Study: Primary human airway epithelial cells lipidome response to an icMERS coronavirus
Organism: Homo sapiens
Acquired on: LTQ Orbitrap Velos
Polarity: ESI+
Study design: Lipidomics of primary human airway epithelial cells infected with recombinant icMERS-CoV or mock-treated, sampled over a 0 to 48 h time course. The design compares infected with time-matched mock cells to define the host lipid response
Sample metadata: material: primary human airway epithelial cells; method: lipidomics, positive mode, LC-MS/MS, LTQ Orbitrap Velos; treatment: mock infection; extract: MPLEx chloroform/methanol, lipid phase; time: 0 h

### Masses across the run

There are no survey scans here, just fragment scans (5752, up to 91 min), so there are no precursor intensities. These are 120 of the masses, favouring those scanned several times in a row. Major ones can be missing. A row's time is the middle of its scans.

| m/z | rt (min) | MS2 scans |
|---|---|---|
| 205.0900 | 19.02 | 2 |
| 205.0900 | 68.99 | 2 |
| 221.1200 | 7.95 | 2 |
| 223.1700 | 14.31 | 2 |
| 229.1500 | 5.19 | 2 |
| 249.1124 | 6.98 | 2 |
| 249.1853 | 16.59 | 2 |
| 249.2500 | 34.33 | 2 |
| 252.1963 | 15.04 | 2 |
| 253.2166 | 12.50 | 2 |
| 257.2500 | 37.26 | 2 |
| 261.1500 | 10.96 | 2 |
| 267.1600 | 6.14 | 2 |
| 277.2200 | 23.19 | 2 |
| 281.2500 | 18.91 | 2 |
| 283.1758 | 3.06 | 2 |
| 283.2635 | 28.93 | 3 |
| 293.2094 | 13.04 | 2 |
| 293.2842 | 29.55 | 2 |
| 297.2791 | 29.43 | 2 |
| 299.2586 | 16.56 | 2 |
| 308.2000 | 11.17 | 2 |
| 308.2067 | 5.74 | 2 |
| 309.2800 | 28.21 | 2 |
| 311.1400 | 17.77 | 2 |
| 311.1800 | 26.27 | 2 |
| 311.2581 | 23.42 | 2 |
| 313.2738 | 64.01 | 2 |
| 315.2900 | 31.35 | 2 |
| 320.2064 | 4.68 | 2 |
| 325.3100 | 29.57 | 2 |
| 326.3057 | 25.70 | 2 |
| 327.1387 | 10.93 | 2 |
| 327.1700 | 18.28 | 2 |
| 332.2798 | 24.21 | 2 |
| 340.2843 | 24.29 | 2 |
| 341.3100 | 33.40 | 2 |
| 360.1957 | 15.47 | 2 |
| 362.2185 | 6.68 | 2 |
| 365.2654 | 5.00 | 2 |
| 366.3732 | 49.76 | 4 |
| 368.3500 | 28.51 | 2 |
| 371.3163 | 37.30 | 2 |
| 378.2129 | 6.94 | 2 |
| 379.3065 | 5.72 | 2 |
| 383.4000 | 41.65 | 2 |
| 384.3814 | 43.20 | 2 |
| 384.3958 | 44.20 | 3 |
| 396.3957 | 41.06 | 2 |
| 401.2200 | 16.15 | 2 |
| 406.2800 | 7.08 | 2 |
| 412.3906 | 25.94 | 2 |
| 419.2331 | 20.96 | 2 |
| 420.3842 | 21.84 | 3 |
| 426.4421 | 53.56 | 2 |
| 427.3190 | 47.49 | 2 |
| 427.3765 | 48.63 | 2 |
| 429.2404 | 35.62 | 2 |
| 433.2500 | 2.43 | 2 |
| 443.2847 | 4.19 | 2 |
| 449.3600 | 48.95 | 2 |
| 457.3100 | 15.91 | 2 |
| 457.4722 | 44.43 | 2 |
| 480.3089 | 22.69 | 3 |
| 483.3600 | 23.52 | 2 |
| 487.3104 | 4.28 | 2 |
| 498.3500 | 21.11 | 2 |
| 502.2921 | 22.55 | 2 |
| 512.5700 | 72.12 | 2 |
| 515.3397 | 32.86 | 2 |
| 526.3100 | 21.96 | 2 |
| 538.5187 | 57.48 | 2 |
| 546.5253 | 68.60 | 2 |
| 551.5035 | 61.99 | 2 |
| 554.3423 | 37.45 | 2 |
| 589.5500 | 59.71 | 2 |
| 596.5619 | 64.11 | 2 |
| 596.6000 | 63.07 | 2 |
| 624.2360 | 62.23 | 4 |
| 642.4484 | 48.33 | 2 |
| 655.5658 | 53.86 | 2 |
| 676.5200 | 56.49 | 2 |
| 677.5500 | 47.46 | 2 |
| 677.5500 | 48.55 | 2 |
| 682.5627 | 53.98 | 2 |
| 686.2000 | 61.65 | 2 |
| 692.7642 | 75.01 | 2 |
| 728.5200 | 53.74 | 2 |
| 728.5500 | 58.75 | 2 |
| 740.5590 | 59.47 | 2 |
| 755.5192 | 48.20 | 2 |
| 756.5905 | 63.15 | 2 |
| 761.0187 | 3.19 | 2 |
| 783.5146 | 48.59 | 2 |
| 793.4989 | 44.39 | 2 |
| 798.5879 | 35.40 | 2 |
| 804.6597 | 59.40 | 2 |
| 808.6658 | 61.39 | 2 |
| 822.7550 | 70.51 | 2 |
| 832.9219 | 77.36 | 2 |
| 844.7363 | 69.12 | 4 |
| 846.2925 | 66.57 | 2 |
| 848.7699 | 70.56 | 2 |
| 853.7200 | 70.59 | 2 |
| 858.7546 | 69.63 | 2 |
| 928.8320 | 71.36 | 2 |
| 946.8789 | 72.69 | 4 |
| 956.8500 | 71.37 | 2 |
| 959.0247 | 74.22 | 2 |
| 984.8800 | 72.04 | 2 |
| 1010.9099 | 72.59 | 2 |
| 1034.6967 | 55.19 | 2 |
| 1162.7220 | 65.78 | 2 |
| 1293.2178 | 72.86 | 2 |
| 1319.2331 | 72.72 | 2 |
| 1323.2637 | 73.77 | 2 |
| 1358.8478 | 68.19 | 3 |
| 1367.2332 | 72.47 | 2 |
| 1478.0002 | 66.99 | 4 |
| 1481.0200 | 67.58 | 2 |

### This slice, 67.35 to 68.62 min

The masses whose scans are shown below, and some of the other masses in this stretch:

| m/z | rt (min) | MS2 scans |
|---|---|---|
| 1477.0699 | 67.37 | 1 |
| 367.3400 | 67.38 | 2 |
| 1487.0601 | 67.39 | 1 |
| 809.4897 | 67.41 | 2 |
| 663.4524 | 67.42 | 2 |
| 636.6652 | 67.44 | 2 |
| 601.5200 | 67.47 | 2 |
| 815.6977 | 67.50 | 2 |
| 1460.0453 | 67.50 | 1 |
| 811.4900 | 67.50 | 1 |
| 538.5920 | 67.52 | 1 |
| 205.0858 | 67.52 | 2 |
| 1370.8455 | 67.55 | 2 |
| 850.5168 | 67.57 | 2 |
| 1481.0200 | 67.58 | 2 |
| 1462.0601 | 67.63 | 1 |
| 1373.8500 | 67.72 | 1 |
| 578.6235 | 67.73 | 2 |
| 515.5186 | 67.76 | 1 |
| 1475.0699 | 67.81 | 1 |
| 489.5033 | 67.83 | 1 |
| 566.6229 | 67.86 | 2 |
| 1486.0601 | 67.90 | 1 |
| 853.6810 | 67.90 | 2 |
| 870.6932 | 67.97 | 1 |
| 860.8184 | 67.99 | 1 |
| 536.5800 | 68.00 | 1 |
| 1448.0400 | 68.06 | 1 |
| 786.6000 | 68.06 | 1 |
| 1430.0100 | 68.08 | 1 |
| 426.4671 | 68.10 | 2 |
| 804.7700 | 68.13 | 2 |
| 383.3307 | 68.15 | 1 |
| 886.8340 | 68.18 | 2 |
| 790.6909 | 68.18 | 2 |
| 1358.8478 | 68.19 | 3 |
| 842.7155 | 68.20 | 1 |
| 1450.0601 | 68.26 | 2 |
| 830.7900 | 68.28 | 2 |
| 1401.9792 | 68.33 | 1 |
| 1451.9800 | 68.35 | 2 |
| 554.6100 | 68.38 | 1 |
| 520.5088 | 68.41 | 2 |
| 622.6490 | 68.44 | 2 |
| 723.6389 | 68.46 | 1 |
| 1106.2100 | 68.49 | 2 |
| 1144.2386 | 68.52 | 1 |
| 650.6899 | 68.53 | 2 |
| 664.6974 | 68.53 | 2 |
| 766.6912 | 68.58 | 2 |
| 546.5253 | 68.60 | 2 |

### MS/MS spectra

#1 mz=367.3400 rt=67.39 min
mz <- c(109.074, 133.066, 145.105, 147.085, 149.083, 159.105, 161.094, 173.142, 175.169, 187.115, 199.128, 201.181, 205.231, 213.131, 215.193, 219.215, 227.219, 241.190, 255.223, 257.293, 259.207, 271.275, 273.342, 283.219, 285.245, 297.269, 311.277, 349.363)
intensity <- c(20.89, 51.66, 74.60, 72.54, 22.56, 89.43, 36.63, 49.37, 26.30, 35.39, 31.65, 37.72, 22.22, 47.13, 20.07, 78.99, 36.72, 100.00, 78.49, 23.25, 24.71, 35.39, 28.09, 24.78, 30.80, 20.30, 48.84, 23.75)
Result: Precursor loses C4H8 to 311.277. Formula: undetermined. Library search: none.

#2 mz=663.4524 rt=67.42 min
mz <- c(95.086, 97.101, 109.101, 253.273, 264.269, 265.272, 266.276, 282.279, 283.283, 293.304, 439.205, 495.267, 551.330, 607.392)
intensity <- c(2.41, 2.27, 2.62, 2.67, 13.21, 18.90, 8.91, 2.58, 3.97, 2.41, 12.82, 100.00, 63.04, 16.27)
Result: Likely Tris(2,4-di-tert-butylphenyl)phosphate, CC(C)(C)c1ccc(OP(=O)(Oc2ccc(C(C)(C)C)cc2C(C)(C)C)Oc2ccc(C(C)(C)C)cc2C(C)(C)C)c(C(C)(C)C)c1 (C42H63O4P, [M+H]+). Confidence 0.77. Class: Organic phosphoric acids and derivatives.
Peaks:
  607.392 = C38H56O4P+
  551.330 = C34H48O4P+
  495.267 = C30H40O4P+
  439.205 = C26H32O4P+
Chance of each structure for C42H63O4P [M+H]+:
  Tris(2,4-di-tert-butylphenyl)phosphate, CC(C)(C)c1ccc(OP(=O)(Oc2ccc(C(C)(C)C)cc2C(C)(C)C)Oc2ccc(C(C)(C)C)cc2C(C)(C)C)c(C(C)(C)C)c1 0.77
  tris(3,5-ditert-butylphenyl) phosphate, CC(C)(C)c1cc(OP(=O)(Oc2cc(C(C)(C)C)cc(C(C)(C)C)c2)Oc2cc(C(C)(C)C)cc(C(C)(C)C)c2)cc(C(C)(C)C)c1 0.04
  something else 0.19

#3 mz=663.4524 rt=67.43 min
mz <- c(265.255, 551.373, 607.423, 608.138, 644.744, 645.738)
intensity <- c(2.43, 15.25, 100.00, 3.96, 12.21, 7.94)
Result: The ion is C42H64O4P+. This scan alone may not settle the call.

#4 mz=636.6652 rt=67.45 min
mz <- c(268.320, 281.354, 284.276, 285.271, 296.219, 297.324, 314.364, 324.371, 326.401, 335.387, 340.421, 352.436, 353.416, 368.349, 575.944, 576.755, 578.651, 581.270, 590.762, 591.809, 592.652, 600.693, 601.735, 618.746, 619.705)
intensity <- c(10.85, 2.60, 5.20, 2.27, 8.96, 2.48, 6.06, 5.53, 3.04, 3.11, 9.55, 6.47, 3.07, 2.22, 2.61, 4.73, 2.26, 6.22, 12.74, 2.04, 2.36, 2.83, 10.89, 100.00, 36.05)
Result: Ion formula probably C42H86NO2+.

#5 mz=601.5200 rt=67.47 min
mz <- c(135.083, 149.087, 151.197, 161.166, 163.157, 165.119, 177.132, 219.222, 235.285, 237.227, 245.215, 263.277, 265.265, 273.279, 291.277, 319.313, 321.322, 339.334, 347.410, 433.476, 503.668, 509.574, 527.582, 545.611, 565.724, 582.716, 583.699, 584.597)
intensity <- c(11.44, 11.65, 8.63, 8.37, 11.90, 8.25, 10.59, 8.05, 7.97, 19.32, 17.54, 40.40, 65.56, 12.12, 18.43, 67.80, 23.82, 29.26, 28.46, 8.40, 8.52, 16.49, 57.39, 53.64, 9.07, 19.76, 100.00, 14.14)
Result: Ion formula probably C39H69O4+. This scan alone may not settle the call.

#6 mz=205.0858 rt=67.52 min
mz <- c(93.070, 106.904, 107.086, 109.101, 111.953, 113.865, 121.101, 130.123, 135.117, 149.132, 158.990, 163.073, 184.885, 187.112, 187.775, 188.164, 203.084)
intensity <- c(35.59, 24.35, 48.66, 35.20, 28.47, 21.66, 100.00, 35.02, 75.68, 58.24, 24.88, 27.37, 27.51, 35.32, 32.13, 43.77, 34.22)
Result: Ion formula probably C12H13O3+. The call may need more than this one scan.

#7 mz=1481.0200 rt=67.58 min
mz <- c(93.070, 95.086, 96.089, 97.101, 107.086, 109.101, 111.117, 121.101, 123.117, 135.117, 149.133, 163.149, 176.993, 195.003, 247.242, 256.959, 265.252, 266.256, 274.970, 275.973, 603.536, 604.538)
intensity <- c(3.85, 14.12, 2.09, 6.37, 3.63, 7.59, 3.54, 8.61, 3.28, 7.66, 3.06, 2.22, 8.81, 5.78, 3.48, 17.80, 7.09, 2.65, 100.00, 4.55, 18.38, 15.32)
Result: Small ions: 135.117 C10H15+, 121.101 C9H13+, 109.101 C8H13+, 97.101 C7H13+, 95.086 C7H11+. Formula: undetermined. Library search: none.

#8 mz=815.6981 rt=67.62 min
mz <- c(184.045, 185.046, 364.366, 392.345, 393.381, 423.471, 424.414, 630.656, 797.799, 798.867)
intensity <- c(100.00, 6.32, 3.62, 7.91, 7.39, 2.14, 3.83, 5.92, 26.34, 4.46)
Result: Ion formula probably C47H96N2O6P+.

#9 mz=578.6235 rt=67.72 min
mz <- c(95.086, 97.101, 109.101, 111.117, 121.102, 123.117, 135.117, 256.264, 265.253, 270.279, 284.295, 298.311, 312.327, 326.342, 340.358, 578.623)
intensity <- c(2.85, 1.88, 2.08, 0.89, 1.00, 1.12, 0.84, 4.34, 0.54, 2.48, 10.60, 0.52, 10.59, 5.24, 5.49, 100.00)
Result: Ion C39H80NO+, likely [M+H]+ of C39H79NO; structure open. Confidence 0.90.
Peaks:
  578.623 = C39H80NO+ precursor
  340.358 = C22H46NO+
  326.342 = C21H44NO+
  312.327 = C20H42NO+
  298.311 = C19H40NO+
  284.295 = C18H38NO+
  270.279 = C17H36NO+
  265.253 = C18H33O+
  256.264 = C16H34NO+
  135.117 = C10H15+
  123.117 = C9H15+
  121.102 = C9H13+
  111.117 = C8H15+
  109.101 = C8H13+
  97.101 = C7H13+
  95.086 = C7H11+
Chance of each structure for C39H79NO [M+H]+:
  nonatriacontanamide, CCCCCCCCCCCCCCCCCCCCCCCCCCCCCCCCCCCCCCC(N)=O 0.09
  N-octadecylhenicosanamide, CCCCCCCCCCCCCCCCCCCCC(=O)NCCCCCCCCCCCCCCCCCC 0.06
  CCCCCCCCCCCCCCCCCCCCCC(=O)NCCCCCCCCCCCCCCCCC (in silico) 0.04
  CCCCCCCCCCCCCCCCCCCNC(=O)CCCCCCCCCCCCCCCCCCC (in silico) 0.04
  something else 0.77

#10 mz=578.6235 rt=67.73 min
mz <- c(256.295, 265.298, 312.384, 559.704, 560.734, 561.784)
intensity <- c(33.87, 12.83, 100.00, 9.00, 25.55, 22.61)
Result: Ion formula probably C39H80NO+. This scan alone may not settle the call.

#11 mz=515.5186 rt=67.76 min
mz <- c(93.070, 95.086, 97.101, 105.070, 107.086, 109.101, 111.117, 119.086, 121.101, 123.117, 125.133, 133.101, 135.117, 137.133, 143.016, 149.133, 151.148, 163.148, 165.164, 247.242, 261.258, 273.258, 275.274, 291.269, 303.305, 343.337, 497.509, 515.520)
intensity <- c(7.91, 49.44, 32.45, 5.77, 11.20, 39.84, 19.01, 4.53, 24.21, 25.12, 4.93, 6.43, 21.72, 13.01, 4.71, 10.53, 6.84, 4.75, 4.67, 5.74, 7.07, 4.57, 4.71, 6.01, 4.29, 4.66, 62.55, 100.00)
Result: Ion formula probably C36H67O+. Confidence 0.79.
Peaks:
  515.520 = C36H67O+ precursor
  497.509 = C36H65+
  343.337 = C25H43+
  303.305 = C22H39+
  291.269 = C20H35O+
  275.274 = C20H35+
  273.258 = C20H33+
  261.258 = C19H33+
  247.242 = C18H31+
  165.164 = C12H21+
  163.148 = C12H19+
  151.148 = C11H19+
  149.133 = C11H17+
  137.133 = C10H17+
  135.117 = C10H15+
  133.101 = C10H13+
  125.133 = C9H17+
  123.117 = C9H15+
  121.101 = C9H13+
  119.086 = C9H11+
  111.117 = C8H15+
  109.101 = C8H13+
  107.086 = C8H11+
  105.070 = C8H9+
  97.101 = C7H13+
  95.086 = C7H11+
  93.070 = C7H9+

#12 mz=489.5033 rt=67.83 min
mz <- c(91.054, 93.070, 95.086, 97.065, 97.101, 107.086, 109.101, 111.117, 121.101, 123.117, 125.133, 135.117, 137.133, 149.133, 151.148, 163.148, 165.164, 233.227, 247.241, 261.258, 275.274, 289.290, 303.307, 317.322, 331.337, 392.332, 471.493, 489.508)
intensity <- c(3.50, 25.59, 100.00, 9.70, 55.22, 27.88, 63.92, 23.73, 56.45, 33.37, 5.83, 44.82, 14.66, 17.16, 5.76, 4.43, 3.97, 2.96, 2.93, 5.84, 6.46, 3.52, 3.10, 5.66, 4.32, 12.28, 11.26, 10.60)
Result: The ion is C34H65O+. Confidence 0.98.
Peaks:
  489.508 = C34H65O+ precursor
  471.493 = C34H63+
  331.337 = C24H43+
  317.322 = C23H41+
  275.274 = C20H35+
  261.258 = C19H33+
  163.148 = C12H19+
  151.148 = C11H19+
  149.133 = C11H17+
  137.133 = C10H17+
  135.117 = C10H15+
  125.133 = C9H17+
  123.117 = C9H15+
  121.101 = C9H13+
  111.117 = C8H15+
  109.101 = C8H13+
  107.086 = C8H11+
  97.101 = C7H13+
  97.065 = C6H9O+
  95.086 = C7H11+
  93.070 = C7H9+

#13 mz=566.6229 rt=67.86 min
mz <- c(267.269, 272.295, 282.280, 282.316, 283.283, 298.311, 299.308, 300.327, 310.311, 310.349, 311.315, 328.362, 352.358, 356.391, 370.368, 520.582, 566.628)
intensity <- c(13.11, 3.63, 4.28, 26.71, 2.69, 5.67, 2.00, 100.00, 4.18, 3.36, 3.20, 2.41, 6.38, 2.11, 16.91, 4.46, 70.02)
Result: Candidate ion formulas, none certain: C38H80NO+ 0.77. If right, neutral C38H79NO, [M+H]+. If C38H80NO+: fragment formulas: 520.582 C36H74N+, 300.327 C19H42NO+, 298.311 C19H40NO+, 282.316 C19H40N+, 267.269 C18H35O+. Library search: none.

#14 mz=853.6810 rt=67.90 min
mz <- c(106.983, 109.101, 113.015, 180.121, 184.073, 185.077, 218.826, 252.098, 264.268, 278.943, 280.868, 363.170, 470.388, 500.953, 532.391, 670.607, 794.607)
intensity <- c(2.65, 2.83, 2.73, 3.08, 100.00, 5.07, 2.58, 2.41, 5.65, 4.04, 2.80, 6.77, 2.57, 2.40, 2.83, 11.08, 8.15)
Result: Ion formula probably C49H94N2O7P+.
Peaks:
  794.607 = C46H85NO7P+
  264.268 = C18H34N+
  184.073 = C5H15NO4P+

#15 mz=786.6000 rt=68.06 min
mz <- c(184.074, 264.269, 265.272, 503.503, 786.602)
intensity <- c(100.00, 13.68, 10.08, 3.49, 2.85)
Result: Fragments are those of a phosphatidylcholine. Mass fits PC 36:2, C44H84NO8P, as [M+H]+.
Peaks:
  786.602 = C44H85NO8P+ precursor
  264.269 = C18H34N+
  184.074 = C5H15NO4P+

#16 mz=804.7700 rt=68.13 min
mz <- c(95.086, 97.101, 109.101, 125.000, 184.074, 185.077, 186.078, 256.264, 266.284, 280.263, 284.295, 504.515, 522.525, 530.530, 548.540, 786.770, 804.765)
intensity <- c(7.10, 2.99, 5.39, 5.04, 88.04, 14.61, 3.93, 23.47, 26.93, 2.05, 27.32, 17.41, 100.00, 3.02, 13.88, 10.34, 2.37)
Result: Small ions: 109.101 C8H13+, 95.086 C7H11+. Formula: undetermined. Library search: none.

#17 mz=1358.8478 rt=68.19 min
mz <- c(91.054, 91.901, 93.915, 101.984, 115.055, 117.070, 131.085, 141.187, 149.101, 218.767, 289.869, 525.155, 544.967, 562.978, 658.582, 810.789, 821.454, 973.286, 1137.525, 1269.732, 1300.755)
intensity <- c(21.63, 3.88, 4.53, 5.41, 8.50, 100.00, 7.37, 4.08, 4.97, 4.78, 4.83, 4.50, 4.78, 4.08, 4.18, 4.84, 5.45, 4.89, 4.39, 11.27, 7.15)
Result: Small ions: 131.085 C10H11+, 117.070 C9H9+, 115.055 C9H7+, 91.054 C7H7+. Commonly read as 91.054 (benzyl or tropylium), though other structures fit. Formula: undetermined. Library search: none.

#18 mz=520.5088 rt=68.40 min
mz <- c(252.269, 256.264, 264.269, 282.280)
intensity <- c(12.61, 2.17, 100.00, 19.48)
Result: [M+H-H2O]+ of Cer 18:1;O2/16:0, C34H67NO3 (rule-based lipid annotation).
Peaks:
  282.280 = C18H36NO+
  264.269 = C18H34N+
  252.269 = C17H34N+

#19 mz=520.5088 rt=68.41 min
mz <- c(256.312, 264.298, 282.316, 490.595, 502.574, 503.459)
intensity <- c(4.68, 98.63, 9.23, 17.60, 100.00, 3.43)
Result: The ion is C34H66NO2+. This scan alone may not settle the call. Much of the strong signal is not assigned to this ion.

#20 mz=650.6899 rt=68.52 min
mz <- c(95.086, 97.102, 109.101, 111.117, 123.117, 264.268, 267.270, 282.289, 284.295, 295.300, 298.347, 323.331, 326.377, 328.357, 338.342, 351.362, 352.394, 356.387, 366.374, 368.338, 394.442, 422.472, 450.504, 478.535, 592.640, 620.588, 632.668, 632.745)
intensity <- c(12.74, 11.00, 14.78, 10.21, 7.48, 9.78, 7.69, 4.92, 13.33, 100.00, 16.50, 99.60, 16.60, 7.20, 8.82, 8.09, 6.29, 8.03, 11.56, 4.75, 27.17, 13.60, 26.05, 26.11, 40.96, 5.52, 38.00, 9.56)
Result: Small ions: 123.117 C9H15+, 111.117 C8H15+, 109.101 C8H13+, 97.102 C7H13+, 95.086 C7H11+. Formula: undetermined. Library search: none.

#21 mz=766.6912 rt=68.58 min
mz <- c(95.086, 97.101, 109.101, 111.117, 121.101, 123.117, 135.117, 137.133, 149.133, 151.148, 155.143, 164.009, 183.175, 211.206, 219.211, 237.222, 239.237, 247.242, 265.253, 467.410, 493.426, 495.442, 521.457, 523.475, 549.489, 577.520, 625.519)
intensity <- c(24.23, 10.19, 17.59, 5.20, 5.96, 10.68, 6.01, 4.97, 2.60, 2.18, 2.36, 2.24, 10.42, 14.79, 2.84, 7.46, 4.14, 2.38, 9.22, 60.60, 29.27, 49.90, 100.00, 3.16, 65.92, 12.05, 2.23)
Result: [M+NH4]+ of TG 44:1, C47H88O6 (rule-based lipid annotation). Only the total of carbons and double bonds is known.
Peaks:
  577.520 = C37H69O4+
  549.489 = C35H65O4+
  521.457 = C33H61O4+
  495.442 = C31H59O4+
  493.426 = C31H57O4+
  467.410 = C29H55O4+
  265.253 = C18H33O+
  239.237 = C16H31O+
  237.222 = C16H29O+
  211.206 = C14H27O+
  183.175 = C12H23O+
  137.133 = C10H17+
  135.117 = C10H15+
  123.117 = C9H15+
  121.101 = C9H13+
  111.117 = C8H15+
  109.101 = C8H13+
  97.101 = C7H13+
  95.086 = C7H11+

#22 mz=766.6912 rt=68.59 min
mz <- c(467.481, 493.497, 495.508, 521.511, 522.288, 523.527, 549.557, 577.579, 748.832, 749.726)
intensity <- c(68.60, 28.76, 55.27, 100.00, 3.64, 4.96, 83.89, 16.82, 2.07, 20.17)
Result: The ion is C47H92NO6+. This scan alone may not settle the call.

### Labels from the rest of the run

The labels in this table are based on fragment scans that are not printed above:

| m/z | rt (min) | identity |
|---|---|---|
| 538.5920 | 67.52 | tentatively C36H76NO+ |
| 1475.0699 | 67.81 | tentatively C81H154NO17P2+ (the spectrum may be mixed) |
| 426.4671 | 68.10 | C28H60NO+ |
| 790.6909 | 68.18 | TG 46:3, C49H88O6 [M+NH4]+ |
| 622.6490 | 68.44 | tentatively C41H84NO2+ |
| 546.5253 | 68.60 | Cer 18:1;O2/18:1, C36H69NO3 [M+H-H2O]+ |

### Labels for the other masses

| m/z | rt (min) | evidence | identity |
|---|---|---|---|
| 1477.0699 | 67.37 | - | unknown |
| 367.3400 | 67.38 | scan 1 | unknown |
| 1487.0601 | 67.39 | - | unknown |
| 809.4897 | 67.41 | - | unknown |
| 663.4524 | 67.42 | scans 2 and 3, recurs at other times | likely Tris(2,4-di-tert-butylphenyl)phosphate, C42H63O4P [M+H]+, usually a lab contaminant (perhaps background, or a peak's tail) |
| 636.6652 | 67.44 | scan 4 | tentatively C42H86NO2+ |
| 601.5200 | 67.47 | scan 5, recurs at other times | tentatively C39H69O4+ (perhaps background, or a peak's tail) |
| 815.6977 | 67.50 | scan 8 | tentatively C47H96N2O6P+ |
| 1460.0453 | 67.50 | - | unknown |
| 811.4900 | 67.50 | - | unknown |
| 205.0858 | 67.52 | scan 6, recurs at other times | tentatively C12H13O3+ (perhaps background, or a peak's tail) |
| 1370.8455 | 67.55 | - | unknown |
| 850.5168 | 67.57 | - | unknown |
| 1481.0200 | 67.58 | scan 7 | unknown |
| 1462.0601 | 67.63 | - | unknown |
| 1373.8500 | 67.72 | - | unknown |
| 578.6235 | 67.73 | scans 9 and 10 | probably C39H79NO [M+H]+ |
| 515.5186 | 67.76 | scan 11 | tentatively C36H67O+ |
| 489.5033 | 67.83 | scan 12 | C34H65O+ |
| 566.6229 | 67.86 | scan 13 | unknown |
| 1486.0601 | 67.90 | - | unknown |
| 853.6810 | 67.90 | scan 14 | tentatively C49H94N2O7P+ |
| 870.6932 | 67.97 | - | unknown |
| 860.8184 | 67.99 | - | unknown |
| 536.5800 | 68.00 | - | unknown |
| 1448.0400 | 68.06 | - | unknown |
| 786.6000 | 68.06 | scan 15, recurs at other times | PC 36:2, C44H84NO8P [M+H]+ (perhaps background, or a peak's tail) |
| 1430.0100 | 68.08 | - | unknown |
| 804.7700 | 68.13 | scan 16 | unknown |
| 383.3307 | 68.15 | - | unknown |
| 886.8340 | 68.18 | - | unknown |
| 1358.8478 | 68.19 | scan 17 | unknown |
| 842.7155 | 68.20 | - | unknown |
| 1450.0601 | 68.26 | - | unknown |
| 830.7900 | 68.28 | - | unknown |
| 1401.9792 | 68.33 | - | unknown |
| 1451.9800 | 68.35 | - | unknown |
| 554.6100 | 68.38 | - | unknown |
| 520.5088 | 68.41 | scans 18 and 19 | Cer 18:1;O2/16:0, C34H67NO3 [M+H-H2O]+ |
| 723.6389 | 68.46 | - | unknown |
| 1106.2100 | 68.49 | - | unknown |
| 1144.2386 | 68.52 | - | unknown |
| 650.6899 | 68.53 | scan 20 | unknown |
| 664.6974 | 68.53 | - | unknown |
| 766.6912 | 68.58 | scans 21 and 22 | TG 44:1, C47H88O6 [M+NH4]+ |